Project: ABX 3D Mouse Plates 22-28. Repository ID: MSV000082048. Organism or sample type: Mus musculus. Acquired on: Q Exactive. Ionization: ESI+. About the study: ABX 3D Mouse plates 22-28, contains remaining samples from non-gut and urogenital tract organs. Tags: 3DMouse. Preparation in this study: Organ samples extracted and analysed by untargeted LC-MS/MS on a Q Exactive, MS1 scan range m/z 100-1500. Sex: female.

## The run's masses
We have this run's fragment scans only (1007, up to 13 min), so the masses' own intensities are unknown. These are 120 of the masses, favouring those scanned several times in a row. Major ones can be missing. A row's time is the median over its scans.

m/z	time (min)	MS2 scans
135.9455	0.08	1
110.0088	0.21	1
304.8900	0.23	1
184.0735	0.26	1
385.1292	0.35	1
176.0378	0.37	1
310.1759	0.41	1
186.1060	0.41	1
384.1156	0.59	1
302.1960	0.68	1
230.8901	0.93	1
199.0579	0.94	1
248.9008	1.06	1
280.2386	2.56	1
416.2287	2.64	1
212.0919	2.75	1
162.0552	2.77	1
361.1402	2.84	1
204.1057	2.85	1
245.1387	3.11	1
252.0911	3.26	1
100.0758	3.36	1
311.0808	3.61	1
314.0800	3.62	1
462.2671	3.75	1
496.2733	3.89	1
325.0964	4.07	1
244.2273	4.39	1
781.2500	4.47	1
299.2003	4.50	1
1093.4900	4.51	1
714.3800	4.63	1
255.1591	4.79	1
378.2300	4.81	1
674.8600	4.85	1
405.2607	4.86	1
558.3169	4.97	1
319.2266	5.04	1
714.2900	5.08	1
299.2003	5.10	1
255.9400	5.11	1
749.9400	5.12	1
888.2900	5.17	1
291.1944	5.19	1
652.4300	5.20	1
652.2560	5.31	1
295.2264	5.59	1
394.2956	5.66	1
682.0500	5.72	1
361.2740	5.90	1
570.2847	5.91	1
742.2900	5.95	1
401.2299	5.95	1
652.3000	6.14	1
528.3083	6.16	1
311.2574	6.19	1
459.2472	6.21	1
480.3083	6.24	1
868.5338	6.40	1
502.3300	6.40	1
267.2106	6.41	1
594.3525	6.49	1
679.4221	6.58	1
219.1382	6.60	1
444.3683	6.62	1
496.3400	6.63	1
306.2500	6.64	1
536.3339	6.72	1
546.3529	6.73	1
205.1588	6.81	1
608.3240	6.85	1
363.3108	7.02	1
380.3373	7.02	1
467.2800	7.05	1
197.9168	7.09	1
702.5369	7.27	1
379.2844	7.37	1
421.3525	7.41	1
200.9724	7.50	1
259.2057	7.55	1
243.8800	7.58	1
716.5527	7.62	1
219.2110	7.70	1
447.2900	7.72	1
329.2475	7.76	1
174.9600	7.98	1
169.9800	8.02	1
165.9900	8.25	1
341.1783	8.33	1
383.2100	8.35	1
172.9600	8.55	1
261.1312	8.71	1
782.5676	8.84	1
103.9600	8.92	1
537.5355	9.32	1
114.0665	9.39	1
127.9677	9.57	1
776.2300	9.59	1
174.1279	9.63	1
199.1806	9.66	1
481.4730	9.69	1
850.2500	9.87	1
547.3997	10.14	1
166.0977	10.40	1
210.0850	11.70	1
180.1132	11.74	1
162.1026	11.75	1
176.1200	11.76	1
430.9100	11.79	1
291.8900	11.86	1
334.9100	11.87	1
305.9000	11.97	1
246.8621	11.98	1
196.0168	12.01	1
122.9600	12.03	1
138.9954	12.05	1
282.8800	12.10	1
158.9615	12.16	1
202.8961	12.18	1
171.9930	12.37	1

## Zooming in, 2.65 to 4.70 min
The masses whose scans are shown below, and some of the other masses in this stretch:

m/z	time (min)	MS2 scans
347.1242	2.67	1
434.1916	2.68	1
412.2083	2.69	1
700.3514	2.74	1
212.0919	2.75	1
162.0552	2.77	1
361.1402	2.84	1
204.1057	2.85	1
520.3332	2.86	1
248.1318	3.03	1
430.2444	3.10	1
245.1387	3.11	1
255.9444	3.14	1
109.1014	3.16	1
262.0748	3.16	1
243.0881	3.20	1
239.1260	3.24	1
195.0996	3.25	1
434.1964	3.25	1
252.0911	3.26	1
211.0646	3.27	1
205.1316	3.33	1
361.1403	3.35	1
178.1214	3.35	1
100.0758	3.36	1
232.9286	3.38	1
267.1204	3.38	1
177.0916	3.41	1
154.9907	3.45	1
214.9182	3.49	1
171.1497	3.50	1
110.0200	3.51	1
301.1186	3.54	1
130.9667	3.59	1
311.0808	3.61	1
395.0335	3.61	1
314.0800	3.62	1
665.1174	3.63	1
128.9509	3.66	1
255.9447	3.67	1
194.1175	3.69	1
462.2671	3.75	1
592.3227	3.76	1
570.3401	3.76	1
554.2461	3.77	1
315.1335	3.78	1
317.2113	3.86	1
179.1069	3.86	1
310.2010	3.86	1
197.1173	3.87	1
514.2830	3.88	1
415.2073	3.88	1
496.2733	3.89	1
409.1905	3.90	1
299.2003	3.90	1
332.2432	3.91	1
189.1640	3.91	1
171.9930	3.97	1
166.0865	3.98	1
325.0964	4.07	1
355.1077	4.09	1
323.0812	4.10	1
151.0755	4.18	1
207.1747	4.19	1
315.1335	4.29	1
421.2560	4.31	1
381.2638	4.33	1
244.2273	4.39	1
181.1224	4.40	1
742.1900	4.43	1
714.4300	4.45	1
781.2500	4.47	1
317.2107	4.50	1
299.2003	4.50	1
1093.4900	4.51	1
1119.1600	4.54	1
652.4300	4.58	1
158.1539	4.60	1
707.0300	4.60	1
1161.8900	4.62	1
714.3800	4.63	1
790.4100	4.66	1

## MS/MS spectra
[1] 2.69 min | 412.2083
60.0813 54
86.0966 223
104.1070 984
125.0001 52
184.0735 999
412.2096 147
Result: Tentatively the lipid LPC 9:1;O (C17H34NO8P, [M+H]+).
Assigned peaks:
- m/z 412.2096 C17H35NO8P+ precursor
- m/z 184.0735 C5H15NO4P+
- m/z 125.0001 C2H6O4P+
- m/z 104.1070 C5H14NO+
- m/z 86.0966 C5H12N+
- m/z 60.0813 C3H10N+

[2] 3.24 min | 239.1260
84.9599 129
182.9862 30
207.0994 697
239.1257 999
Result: Ion formula probably C11H20NaO4+. This scan alone may not settle the call.
Assigned peaks:
- m/z 239.1257 C11H20NaO4+ precursor
- m/z 207.0994 C10H16NaO3+ (loss of CH4O)

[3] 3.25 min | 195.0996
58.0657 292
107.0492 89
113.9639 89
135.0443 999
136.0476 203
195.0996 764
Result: Low-mass fragments fit 58.0657 C3H8N+.

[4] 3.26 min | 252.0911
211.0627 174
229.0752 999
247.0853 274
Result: Likely metal adduct ion.

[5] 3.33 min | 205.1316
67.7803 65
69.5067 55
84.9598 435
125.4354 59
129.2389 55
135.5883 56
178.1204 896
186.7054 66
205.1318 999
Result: C10H18N2NaO+; most likely C10H18N2O as [M+Na]+. No structure assigned. This scan alone may not settle the call.
Assigned peaks:
- m/z 205.1318 C10H18N2NaO+ precursor
- m/z 178.1204 C9H17NNaO+ (loss of HCN)

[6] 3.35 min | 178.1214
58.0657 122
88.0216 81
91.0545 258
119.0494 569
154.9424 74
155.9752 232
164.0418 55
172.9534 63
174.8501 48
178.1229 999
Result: C11H16NO+; most likely C11H15NO as [M+H]+. No structure assigned.
Assigned peaks:
- m/z 178.1229 C11H16NO+ precursor
- m/z 119.0494 C8H7O+ (loss of C3H9N)
- m/z 91.0545 C7H7+ (loss of C4H9NO)
- m/z 58.0657 C3H8N+ (loss of C8H8O)

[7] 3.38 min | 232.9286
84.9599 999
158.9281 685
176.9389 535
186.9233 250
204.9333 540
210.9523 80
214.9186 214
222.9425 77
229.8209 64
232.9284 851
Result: Likely inorganic or metal-containing ion.

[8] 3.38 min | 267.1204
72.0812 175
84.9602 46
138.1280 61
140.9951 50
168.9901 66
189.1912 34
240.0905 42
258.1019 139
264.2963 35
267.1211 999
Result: Low-mass fragments fit 72.0812 C4H10N+.

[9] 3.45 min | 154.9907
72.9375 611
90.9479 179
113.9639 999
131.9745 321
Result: Likely inorganic or metal-containing ion.

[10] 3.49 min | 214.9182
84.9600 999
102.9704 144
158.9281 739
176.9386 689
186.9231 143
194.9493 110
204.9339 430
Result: Likely inorganic or metal-containing ion.

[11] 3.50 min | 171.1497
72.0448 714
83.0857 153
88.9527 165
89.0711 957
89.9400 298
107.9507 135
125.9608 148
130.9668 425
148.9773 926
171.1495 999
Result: Tentatively 3-Cyclohexyl-1,1-dimethylurea, CN(C)C(=O)NC1CCCCC1 (C9H18N2O, [M+H]+).

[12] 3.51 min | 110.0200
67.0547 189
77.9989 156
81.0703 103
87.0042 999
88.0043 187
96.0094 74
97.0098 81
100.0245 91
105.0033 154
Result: Likely inorganic or metal-containing ion.

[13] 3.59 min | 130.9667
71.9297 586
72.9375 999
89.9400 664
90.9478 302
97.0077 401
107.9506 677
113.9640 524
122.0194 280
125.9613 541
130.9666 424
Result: Likely iron adduct ion: FeC2H5NO2+.

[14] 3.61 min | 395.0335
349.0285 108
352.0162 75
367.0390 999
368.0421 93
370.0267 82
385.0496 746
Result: Neutral losses: CO to 367.0390, CH2O2 to 349.0285.

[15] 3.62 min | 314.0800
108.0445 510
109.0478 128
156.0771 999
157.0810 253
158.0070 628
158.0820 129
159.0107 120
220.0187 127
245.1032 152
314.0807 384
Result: Low-mass fragments fit 158.0820 C7H12NO3+, 156.0771 C6H10N3O2+, 108.0445 C6H6NO+.

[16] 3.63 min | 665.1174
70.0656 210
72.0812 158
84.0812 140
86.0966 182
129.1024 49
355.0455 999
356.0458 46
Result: Low-mass fragments fit 86.0966 C5H12N+, 84.0812 C5H10N+, 72.0812 C4H10N+, 70.0656 C4H8N+. Commonly read as 86.0966 (leucine or isoleucine immonium), 70.0656 (proline immonium), though other structures fit.

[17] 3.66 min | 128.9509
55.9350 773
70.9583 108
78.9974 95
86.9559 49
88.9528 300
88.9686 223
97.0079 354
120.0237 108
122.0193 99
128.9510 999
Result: Likely inorganic or metal-containing ion.

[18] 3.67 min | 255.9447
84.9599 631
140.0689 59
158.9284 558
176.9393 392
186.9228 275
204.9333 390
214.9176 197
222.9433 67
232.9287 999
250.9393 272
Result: Likely inorganic or metal-containing ion.

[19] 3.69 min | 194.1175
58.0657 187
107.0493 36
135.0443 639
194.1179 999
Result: Tentatively (4-carboxyphenyl)methyl-trimethylazanium, C[N+](C)(C)Cc1ccc(C(=O)O)cc1 (C11H16NO2, [M]+).
Assigned peaks:
- m/z 194.1179 C11H16NO2+ precursor
- m/z 135.0443 C8H7O2+ (loss of C3H9N)
- m/z 107.0493 C7H7O+ (loss of C4H9NO)
- m/z 58.0657 C3H8N+ (loss of C8H8O2)
Candidates for C11H16NO2 [M]+, with the chance of each:
- (4-carboxyphenyl)methyl-trimethylazanium, C[N+](C)(C)Cc1ccc(C(=O)O)cc1, p=58%
- (3-carboxyphenyl)methyl-trimethylazanium, C[N+](C)(C)Cc1cccc(C(=O)O)c1, p=6%
- something else, p=36%

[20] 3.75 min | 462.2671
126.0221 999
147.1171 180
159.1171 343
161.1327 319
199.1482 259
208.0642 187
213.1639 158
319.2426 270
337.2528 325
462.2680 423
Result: Ion formula probably C26H40NO4S+.
Assigned peaks:
- m/z 462.2680 C26H40NO4S+ precursor
- m/z 337.2528 C24H33O+ (loss of C2H7NO3S)
- m/z 319.2426 C24H31+
- m/z 213.1639 C16H21+
- m/z 208.0642 C7H14NO4S+
- m/z 199.1482 C15H19+
- m/z 161.1327 C12H17+
- m/z 159.1171 C12H15+
- m/z 147.1171 C11H15+
- m/z 126.0221 C2H8NO3S+

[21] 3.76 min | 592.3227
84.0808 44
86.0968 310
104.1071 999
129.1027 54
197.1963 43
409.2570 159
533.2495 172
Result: Ion formula probably C26H52NNaO10P+. Class: Glycerophospholipids.
Assigned peaks:
- m/z 533.2495 C23H43NaO10P+ (loss of C3H9N)
- m/z 409.2570 C21H38NaO6+ (loss of C5H14NO4P)
- m/z 104.1071 C5H14NO+
- m/z 86.0968 C5H12N+
- m/z 84.0808 C5H10N+

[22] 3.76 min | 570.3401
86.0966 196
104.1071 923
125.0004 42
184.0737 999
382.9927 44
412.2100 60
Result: Tentatively the lipid LPC 18:1;O3 (C26H52NO10P, [M+H]+).
Assigned peaks:
- m/z 412.2100 C17H35NO8P+ (loss of C9H18O2)
- m/z 184.0737 C5H15NO4P+
- m/z 125.0004 C2H6O4P+
- m/z 104.1071 C5H14NO+
- m/z 86.0966 C5H12N+

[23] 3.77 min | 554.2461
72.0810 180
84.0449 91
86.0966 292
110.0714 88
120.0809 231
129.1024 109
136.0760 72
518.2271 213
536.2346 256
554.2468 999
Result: Neutral losses: H2O to 536.2346. Low-mass fragments fit 136.0760 C8H10NO+, 129.1024 C6H13N2O+, 120.0809 C8H10N+, 110.0714 C5H8N3+, 86.0966 C5H12N+, 84.0449 C4H6NO+, 72.0810 C4H10N+. Commonly read as 136.0760 (tyrosine immonium), 120.0809 (phenylalanine immonium), 110.0714 (histidine immonium), though other structures fit. Candidate ion formulas, none certain: C24H36N5O10+ 0.16.

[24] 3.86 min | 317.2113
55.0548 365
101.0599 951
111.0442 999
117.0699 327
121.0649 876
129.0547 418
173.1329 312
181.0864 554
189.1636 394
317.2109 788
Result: Low-mass fragments fit 173.1329 C13H17+, 129.0547 C6H9O3+, 121.0649 C8H9O+, 117.0699 C9H9+, 111.0442 C6H7O2+, 101.0599 C5H9O2+, 55.0548 C4H7+.

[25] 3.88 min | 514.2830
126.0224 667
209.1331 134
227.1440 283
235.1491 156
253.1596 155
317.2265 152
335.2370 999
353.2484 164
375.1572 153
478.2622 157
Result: Tentatively 7-oxo-taurodeoxycholate, CC(CCC(=O)NCCS(=O)(=O)O)C1CCC2C3C(=O)CC4CC(O)CCC4(C)C3CC(O)C12C (C26H43NO7S, [M+H]+).
Assigned peaks:
- m/z 478.2622 C26H40NO5S+ (loss of 2 H2O)
- m/z 353.2484 C24H33O2+
- m/z 335.2370 C24H31O+
- m/z 317.2265 C24H29+
- m/z 253.1596 C18H21O+
- m/z 235.1491 C18H19+
- m/z 227.1440 C16H19O+
- m/z 209.1331 C16H17+
- m/z 126.0224 C2H8NO3S+
Candidates for C26H43NO7S [M+H]+, with the chance of each:
- 7-oxo-taurodeoxycholate, CC(CCC(=O)NCCS(=O)(=O)O)C1CCC2C3C(=O)CC4CC(O)CCC4(C)C3CC(O)C12C, p=50%
- something else, p=50%

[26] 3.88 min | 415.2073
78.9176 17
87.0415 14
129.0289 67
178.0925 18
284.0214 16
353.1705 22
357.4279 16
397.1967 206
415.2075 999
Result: Neutral losses: H2O to 397.1967. Candidate ion formulas, none certain: C19H31N2O8+ 0.85. Top candidate: [M+H]+ of C19H30N2O8. If C19H31N2O8+: fragments: 397.1967 C19H29N2O7+, 353.1705 C17H25N2O6+, 129.0289 C4H5N2O3+.

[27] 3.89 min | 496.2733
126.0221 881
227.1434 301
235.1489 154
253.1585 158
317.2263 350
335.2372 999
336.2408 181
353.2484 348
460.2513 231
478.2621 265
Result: Elutes with scan 25, and the two masses fit one molecule, C26H43NO7S, as [M+H]+ there and [M+H-H2O]+ here. The ion is then C26H42NO6S+.
Assigned peaks:
- m/z 478.2621 C26H40NO5S+ (loss of H2O)
- m/z 460.2513 C26H38NO4S+ (loss of 2 H2O)
- m/z 353.2484 C24H33O2+
- m/z 335.2372 C24H31O+
- m/z 317.2263 C24H29+
- m/z 253.1585 C18H21O+
- m/z 235.1489 C18H19+
- m/z 227.1434 C16H19O+
- m/z 126.0221 C2H8NO3S+

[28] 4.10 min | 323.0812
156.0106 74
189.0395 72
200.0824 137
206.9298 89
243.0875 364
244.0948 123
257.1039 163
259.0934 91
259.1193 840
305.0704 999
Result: C13H15N4O4S+; most likely C13H14N4O4S as [M+H]+. No structure assigned.
Assigned peaks:
- m/z 305.0704 C13H13N4O3S+ (loss of H2O)
- m/z 259.1193 C13H15N4O2+ (loss of O2S)
- m/z 257.1039 C13H13N4O2+ (loss of H2O2S)
- m/z 244.0948 C12H12N4O2+•
- m/z 243.0875 C12H11N4O2+ (loss of CH4O2S)
- m/z 200.0824 C11H10N3O+ (loss of C2H5NO3S)

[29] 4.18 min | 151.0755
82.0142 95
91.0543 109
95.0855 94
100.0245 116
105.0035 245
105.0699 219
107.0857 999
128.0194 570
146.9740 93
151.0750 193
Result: The ion is C9H11O2+. This scan alone may not settle the call.
Assigned peaks:
- m/z 151.0750 C9H11O2+ precursor
- m/z 107.0857 C8H11+ (loss of CO2)
- m/z 105.0699 C8H9+ (loss of CH2O2)
- m/z 95.0855 C7H11+ (loss of C2O2)
- m/z 91.0543 C7H7+ (loss of C2H4O2)

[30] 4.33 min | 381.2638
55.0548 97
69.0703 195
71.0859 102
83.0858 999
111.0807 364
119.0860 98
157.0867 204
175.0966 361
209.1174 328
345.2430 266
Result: The ion is C22H37O5+.
Assigned peaks:
- m/z 345.2430 C22H33O3+ (loss of 2 H2O)
- m/z 209.1174 C12H17O3+ (loss of C10H20O2)
- m/z 175.0966 C8H15O4+
- m/z 157.0867 C8H13O3+
- m/z 119.0860 C9H11+
- m/z 111.0807 C7H11O+
- m/z 83.0858 C6H11+
- m/z 71.0859 C5H11+
- m/z 69.0703 C5H9+
- m/z 55.0548 C4H7+

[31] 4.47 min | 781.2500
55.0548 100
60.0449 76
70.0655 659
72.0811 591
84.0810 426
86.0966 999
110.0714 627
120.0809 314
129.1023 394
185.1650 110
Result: Low-mass fragments fit 129.1023 C6H13N2O+, 120.0809 C8H10N+, 110.0714 C5H8N3+, 86.0966 C5H12N+, 84.0810 C5H10N+, 72.0811 C4H10N+, 70.0655 C4H8N+, 60.0449 C2H6NO+, 55.0548 C4H7+. Commonly read as 120.0809 (phenylalanine immonium), 110.0714 (histidine immonium), 86.0966 (leucine or isoleucine immonium), though other structures fit.

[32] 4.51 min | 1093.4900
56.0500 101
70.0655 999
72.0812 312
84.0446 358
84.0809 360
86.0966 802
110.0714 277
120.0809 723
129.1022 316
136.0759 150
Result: Low-mass fragments fit 136.0759 C8H10NO+, 129.1022 C6H13N2O+, 120.0809 C8H10N+, 110.0714 C5H8N3+, 86.0966 C5H12N+, 84.0809 C5H10N+, 84.0446 C4H6NO+, 72.0812 C4H10N+, 70.0655 C4H8N+, 56.0500 C3H6N+. Commonly read as 136.0759 (tyrosine immonium), 120.0809 (phenylalanine immonium), 110.0714 (histidine immonium), though other structures fit.

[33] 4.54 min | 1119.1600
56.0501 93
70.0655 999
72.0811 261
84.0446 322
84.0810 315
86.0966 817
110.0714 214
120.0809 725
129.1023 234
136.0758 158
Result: Low-mass fragments fit 136.0758 C8H10NO+, 129.1023 C6H13N2O+, 120.0809 C8H10N+, 110.0714 C5H8N3+, 86.0966 C5H12N+, 84.0810 C5H10N+, 84.0446 C4H6NO+, 72.0811 C4H10N+, 70.0655 C4H8N+, 56.0501 C3H6N+. Commonly read as 136.0758 (tyrosine immonium), 120.0809 (phenylalanine immonium), 110.0714 (histidine immonium), though other structures fit.

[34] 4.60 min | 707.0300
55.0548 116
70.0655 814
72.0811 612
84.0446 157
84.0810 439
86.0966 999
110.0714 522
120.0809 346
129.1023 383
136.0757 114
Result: Low-mass fragments fit 136.0757 C8H10NO+, 129.1023 C6H13N2O+, 120.0809 C8H10N+, 110.0714 C5H8N3+, 86.0966 C5H12N+, 84.0810 C5H10N+, 84.0446 C4H6NO+, 72.0811 C4H10N+, 70.0655 C4H8N+, 55.0548 C4H7+. Commonly read as 120.0809 (phenylalanine immonium), 110.0714 (histidine immonium), 86.0966 (leucine or isoleucine immonium), though other structures fit.

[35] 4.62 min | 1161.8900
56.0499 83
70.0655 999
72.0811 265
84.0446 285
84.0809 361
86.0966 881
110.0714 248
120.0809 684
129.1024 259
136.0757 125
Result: Low-mass fragments fit 136.0757 C8H10NO+, 129.1024 C6H13N2O+, 120.0809 C8H10N+, 110.0714 C5H8N3+, 86.0966 C5H12N+, 84.0809 C5H10N+, 84.0446 C4H6NO+, 72.0811 C4H10N+, 70.0655 C4H8N+, 56.0499 C3H6N+. Commonly read as 120.0809 (phenylalanine immonium), 110.0714 (histidine immonium), 86.0966 (leucine or isoleucine immonium), though other structures fit.

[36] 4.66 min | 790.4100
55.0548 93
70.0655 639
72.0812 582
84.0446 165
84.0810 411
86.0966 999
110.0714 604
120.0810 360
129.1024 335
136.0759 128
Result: Low-mass fragments fit 136.0759 C8H10NO+, 129.1024 C6H13N2O+, 120.0810 C8H10N+, 110.0714 C5H8N3+, 86.0966 C5H12N+, 84.0810 C5H10N+, 84.0446 C4H6NO+, 72.0812 C4H10N+, 70.0655 C4H8N+, 55.0548 C4H7+. Commonly read as 120.0810 (phenylalanine immonium), 110.0714 (histidine immonium), 86.0966 (leucine or isoleucine immonium), though other structures fit.

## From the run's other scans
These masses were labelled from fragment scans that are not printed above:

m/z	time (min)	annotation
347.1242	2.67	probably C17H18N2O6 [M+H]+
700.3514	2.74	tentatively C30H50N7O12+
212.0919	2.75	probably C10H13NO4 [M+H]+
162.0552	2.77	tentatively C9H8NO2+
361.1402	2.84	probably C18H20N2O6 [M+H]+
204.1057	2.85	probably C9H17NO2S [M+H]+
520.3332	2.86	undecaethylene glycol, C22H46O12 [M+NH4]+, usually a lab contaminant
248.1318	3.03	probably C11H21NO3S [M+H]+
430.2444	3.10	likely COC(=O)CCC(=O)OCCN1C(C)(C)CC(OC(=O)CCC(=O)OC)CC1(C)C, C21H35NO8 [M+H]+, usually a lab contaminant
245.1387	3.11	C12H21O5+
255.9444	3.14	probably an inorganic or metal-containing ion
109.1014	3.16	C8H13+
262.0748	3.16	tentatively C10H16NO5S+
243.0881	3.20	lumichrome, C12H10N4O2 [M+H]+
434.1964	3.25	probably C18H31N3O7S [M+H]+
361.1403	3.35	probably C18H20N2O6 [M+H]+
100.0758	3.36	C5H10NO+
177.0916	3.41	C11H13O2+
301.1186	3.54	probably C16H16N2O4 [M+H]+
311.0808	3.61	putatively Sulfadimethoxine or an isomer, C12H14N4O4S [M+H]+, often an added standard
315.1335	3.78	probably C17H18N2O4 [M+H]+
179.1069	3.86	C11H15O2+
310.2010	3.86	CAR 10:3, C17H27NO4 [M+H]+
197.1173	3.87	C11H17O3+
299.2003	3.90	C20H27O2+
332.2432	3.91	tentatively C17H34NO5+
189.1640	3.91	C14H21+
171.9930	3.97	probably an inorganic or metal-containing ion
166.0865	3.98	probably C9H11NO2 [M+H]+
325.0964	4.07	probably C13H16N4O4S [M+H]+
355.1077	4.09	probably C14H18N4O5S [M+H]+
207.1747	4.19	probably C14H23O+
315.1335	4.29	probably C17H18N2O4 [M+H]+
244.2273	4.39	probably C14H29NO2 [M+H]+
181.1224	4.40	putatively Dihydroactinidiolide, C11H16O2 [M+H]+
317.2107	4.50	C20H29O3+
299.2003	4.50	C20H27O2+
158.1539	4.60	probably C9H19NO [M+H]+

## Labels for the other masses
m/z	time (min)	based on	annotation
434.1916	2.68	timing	probably [M+Na]+ of the molecule that gives 412.2083 (tentatively LPC 9:1;O)
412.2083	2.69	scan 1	tentatively LPC 9:1;O, C17H34NO8P [M+H]+
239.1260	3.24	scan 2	tentatively C11H20NaO4+
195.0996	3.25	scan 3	unlabelled
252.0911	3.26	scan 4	probably a metal adduct ion
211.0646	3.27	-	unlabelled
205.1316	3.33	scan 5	probably C10H18N2O [M+Na]+
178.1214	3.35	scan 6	probably C11H15NO [M+H]+
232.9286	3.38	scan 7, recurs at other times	probably an inorganic or metal-containing ion (perhaps background, or a peak's tail)
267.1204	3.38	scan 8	unlabelled
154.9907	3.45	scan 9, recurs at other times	probably an inorganic or metal-containing ion (perhaps background, or a peak's tail)
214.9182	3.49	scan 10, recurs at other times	probably an inorganic or metal-containing ion (perhaps background, or a peak's tail)
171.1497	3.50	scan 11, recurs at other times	tentatively 3-Cyclohexyl-1,1-dimethylurea, C9H18N2O [M+H]+ (perhaps background, or a peak's tail)
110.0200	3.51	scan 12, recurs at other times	probably an inorganic or metal-containing ion (perhaps background, or a peak's tail)
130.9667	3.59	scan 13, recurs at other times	probably an iron adduct ion (perhaps background, or a peak's tail)
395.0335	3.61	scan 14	unlabelled
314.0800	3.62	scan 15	unlabelled
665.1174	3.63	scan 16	unlabelled
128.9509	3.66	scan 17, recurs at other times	probably an inorganic or metal-containing ion (perhaps background, or a peak's tail)
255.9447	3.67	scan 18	probably an inorganic or metal-containing ion
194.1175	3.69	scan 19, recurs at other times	tentatively (4-carboxyphenyl)methyl-trimethylazanium, C11H16NO2 [M]+, usually a lab contaminant (perhaps background, or a peak's tail)
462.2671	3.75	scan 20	tentatively C26H40NO4S+
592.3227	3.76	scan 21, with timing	probably [M+Na]+ of the molecule that gives 570.3401 (tentatively LPC 18:1;O3)
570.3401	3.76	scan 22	tentatively LPC 18:1;O3, C26H52NO10P [M+H]+
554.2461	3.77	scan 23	unlabelled
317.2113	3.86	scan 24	unlabelled
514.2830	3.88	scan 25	tentatively 7-oxo-taurodeoxycholate, C26H43NO7S [M+H]+
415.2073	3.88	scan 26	unlabelled
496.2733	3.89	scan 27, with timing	probably [M+H-H2O]+ of the molecule that gives 514.2830 (tentatively 7-oxo-taurodeoxycholate)
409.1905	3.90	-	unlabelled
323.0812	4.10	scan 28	probably C13H14N4O4S [M+H]+
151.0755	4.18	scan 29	probably C9H11O2+
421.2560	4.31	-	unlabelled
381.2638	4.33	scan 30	C22H37O5+
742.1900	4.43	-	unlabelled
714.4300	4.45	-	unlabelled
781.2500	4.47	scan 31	unlabelled
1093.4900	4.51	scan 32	unlabelled
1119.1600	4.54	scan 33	unlabelled
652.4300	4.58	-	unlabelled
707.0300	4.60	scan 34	unlabelled
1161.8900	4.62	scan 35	unlabelled
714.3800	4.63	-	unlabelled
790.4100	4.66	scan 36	unlabelled

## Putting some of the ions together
- At 2.69 min, 2 masses probably come from one molecule, tentatively LPC 9:1;O (C17H34NO8P): 412.2083 [M+H]+ and 434.1916 [M+Na]+.
- At 3.76 min, 2 masses probably come from one molecule, tentatively LPC 18:1;O3 (C26H52NO10P): 570.3401 [M+H]+ and 592.3227 [M+Na]+.
- At 3.88 min, 2 masses probably come from one molecule, tentatively 7-oxo-taurodeoxycholate (C26H43NO7S): 514.2830 [M+H]+ and 496.2733 [M+H-H2O]+.